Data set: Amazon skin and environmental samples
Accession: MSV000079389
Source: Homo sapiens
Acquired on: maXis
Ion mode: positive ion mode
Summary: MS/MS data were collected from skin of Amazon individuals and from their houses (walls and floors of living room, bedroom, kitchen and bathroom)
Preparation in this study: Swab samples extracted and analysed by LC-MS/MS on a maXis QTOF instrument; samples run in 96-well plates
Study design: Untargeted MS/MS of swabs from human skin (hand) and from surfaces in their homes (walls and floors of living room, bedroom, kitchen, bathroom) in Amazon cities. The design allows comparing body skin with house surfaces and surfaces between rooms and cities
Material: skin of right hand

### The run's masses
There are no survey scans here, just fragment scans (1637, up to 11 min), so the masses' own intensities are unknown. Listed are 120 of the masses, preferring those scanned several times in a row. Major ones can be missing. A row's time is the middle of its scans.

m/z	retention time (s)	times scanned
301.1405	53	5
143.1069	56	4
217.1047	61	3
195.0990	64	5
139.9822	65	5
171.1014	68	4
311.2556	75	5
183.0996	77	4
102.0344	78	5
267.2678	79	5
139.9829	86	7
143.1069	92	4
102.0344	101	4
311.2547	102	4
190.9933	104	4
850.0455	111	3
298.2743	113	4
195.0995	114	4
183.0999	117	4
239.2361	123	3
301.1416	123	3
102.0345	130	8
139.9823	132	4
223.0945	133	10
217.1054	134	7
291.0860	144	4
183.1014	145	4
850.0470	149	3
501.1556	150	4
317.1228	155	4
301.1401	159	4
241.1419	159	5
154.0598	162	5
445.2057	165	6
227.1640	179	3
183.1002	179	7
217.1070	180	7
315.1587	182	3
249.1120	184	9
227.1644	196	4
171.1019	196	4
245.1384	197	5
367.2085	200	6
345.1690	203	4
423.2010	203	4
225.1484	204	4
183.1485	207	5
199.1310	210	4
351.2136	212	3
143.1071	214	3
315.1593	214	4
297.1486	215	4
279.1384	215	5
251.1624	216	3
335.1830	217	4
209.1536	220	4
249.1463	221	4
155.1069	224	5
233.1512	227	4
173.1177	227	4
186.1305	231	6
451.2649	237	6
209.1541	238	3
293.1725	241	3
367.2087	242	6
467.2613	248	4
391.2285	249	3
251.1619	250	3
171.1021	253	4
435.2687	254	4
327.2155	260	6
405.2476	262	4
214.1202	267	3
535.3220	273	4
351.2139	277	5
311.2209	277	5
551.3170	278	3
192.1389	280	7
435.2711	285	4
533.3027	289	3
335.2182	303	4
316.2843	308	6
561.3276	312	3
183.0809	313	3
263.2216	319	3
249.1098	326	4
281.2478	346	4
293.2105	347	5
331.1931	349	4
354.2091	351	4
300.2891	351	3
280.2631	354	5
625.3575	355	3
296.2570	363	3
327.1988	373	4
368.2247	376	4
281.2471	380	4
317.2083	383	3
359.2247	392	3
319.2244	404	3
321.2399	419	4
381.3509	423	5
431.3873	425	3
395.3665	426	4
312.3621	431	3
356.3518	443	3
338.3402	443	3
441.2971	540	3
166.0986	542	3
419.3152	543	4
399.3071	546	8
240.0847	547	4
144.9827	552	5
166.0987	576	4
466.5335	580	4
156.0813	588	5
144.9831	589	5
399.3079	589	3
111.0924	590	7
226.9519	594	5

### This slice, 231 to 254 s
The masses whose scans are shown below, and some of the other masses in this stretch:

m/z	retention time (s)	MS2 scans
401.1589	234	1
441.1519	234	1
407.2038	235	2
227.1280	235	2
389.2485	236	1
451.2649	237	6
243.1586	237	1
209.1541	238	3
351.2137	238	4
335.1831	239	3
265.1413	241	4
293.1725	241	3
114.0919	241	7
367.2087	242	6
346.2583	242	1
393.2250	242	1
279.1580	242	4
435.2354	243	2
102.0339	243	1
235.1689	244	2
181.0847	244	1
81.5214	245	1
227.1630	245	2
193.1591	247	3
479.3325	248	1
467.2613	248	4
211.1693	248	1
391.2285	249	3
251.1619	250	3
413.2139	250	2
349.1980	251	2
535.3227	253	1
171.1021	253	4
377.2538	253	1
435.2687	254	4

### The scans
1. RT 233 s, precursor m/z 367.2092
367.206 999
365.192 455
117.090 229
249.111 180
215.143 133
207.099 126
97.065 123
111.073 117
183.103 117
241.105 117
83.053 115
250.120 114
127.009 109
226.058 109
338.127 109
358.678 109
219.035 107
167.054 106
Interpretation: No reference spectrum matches. No confident formula. By mass alone: 97.065 C6H9O+.

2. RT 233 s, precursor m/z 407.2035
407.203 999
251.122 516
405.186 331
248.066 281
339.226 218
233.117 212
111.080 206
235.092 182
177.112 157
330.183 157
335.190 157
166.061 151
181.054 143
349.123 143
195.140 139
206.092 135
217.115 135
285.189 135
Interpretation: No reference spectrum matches. No confident formula.

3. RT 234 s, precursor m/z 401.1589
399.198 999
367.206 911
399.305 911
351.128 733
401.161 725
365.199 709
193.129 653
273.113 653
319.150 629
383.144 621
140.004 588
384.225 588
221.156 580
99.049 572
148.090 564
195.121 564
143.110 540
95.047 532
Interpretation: Best ion formula, uncertain: C22H25O7+. A better scan would help confirm this. Much of the strong signal is not assigned to this ion.

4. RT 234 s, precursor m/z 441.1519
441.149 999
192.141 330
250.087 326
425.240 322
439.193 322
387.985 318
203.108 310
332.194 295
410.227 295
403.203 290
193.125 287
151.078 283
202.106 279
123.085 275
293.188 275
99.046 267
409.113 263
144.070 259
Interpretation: Best ion formula, uncertain: C22H26NaO8+. This ion alone may not settle the call. Much of the strong signal is not assigned to this ion.

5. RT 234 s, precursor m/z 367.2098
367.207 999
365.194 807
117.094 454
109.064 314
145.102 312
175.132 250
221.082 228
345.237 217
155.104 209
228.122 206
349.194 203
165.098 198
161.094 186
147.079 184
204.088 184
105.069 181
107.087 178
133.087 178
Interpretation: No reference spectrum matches. No confident formula. By mass alone: 133.087 C6H13O3+, 105.069 C8H9+. Commonly read as 133.087 (polyethylene glycol unit), though other structures fit.

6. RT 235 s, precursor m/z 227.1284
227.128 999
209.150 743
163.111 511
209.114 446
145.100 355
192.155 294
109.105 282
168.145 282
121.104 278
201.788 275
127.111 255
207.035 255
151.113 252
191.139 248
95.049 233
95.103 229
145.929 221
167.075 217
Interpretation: Best ion formula, uncertain: C12H19O4+. Much of the strong signal is not assigned to this ion.

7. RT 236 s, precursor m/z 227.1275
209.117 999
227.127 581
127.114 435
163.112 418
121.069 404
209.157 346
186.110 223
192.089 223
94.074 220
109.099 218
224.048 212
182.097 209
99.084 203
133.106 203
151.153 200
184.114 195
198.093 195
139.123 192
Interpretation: The ion is C12H19O4+. Much of the strong signal is not assigned to this ion.

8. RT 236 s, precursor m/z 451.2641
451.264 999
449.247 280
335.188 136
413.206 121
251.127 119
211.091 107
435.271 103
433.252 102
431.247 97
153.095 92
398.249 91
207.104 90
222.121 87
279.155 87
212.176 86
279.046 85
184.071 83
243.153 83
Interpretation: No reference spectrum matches. No confident formula. Precursor loses H2O to 433.252.

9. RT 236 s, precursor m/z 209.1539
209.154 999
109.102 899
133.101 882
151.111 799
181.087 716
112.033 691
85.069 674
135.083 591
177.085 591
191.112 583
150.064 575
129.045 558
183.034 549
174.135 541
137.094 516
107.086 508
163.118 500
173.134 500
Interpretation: The ion is C13H21O2+. Much of the strong signal is not assigned to this ion.

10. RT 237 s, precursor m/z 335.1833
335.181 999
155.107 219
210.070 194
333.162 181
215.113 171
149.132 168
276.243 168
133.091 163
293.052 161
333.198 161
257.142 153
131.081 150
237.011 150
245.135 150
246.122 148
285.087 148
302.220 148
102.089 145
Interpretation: Best ion formula, uncertain: C17H28NaO5+. A better scan would help confirm this. Much of the strong signal is not assigned to this ion.

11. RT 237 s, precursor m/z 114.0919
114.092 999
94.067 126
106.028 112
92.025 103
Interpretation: The ion is C6H12NO+. A better scan would help confirm this.

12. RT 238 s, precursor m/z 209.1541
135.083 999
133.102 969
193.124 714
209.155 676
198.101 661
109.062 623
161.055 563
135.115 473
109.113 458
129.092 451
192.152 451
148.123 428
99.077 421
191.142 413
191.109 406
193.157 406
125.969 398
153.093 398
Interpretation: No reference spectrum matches. No confident formula. Precursor loses H2O to 191.142. By mass alone: 133.102 C10H13+.

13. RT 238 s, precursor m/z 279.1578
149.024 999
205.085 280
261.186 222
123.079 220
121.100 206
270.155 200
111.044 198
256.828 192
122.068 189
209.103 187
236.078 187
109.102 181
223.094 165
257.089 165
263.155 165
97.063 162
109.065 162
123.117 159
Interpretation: Best ion formula, uncertain: C16H23O4+. A better scan would help confirm this. Much of the strong signal is not assigned to this ion.

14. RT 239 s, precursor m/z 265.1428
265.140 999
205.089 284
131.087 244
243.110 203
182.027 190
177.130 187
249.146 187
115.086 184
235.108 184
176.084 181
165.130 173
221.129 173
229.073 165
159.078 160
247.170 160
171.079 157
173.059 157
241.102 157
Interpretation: Best ion formula, uncertain: C13H22NaO4+. This ion alone may not settle the call. Much of the strong signal is not assigned to this ion.

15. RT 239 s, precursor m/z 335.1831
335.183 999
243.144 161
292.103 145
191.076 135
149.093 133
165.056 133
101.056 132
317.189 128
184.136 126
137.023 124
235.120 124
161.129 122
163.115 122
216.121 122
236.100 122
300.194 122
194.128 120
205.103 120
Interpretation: Best ion formula, uncertain: C17H28NaO5+. A better scan would help confirm this.

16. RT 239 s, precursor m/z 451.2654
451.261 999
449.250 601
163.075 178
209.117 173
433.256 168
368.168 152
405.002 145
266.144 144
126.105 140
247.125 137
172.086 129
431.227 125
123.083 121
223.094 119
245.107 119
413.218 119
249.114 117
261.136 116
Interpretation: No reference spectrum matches. No confident formula. Precursor loses H2O to 433.256. By mass alone: 172.086 C10H10N3+.

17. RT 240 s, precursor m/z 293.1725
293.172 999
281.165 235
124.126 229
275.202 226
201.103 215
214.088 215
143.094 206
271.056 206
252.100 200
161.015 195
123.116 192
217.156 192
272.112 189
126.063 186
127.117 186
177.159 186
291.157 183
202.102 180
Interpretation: Best ion formula, uncertain: C15H26NaO4+. A better scan would help confirm this. Much of the strong signal is not assigned to this ion.

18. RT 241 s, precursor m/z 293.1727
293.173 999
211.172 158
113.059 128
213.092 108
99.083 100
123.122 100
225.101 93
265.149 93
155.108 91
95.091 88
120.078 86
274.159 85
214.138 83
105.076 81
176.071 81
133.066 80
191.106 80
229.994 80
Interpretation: Best ion formula, uncertain: C15H26NaO4+. A better scan would help confirm this.

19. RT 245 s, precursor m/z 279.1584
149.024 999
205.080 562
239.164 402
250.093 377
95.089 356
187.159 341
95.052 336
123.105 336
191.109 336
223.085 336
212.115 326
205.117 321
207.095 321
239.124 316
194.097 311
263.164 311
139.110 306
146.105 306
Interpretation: Best ion formula, uncertain: C16H23O4+. A better scan would help confirm this. Much of the strong signal is not assigned to this ion.

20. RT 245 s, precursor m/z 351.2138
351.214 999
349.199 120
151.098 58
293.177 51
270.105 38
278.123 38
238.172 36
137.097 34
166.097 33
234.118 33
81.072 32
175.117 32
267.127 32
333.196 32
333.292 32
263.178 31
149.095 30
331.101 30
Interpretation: Best ion formula, uncertain: C18H32NaO5+. This ion alone may not settle the call.

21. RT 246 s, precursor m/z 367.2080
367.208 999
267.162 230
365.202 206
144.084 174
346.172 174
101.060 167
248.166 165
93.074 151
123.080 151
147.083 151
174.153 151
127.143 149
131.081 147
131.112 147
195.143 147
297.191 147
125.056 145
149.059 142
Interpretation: Best ion formula, uncertain: C18H32NaO6+. A better scan would help confirm this. Much of the strong signal is not assigned to this ion.

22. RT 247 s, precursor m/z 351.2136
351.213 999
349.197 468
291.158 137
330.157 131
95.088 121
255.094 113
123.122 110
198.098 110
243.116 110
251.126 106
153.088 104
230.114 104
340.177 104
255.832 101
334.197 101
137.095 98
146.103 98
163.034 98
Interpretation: Best ion formula, uncertain: C18H32NaO5+. This ion alone may not settle the call.

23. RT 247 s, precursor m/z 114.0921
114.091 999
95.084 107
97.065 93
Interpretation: The ion is C6H12NO+. A better scan would help confirm this.

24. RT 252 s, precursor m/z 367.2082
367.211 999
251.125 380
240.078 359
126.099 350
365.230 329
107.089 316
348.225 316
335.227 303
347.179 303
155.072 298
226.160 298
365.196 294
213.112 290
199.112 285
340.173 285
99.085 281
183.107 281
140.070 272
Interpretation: Best ion formula, uncertain: C18H32NaO6+. A better scan would help confirm this. Much of the strong signal is not assigned to this ion.

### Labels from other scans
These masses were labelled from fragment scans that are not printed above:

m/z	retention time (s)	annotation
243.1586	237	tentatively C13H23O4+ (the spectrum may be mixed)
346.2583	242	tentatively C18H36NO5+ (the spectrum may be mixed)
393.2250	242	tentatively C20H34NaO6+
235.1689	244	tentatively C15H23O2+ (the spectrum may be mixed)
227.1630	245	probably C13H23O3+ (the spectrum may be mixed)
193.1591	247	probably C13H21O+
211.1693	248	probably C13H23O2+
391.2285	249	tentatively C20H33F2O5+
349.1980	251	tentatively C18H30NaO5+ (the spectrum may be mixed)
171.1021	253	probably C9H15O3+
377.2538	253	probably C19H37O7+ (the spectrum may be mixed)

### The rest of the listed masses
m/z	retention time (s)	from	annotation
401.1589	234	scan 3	tentatively C22H25O7+ (the spectrum may be mixed)
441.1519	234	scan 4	tentatively C22H26NaO8+ (the spectrum may be mixed)
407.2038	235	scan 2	unknown
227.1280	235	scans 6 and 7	tentatively C12H19O4+ (the spectrum may be mixed)
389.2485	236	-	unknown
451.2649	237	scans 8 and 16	unknown
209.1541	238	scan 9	probably C13H21O2+ (the spectrum may be mixed)
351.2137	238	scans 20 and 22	tentatively C18H32NaO5+
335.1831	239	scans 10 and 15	tentatively C17H28NaO5+ (the spectrum may be mixed)
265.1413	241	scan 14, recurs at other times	tentatively C13H22NaO4+ (the spectrum may be mixed) (perhaps background, or a peak's tail)
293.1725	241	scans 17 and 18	tentatively C15H26NaO4+ (the spectrum may be mixed)
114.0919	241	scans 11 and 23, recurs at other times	probably C6H12NO+ (perhaps background, or a peak's tail)
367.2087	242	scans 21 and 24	tentatively C18H32NaO6+ (the spectrum may be mixed)
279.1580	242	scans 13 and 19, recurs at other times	tentatively C16H23O4+ (the spectrum may be mixed) (perhaps background, or a peak's tail)
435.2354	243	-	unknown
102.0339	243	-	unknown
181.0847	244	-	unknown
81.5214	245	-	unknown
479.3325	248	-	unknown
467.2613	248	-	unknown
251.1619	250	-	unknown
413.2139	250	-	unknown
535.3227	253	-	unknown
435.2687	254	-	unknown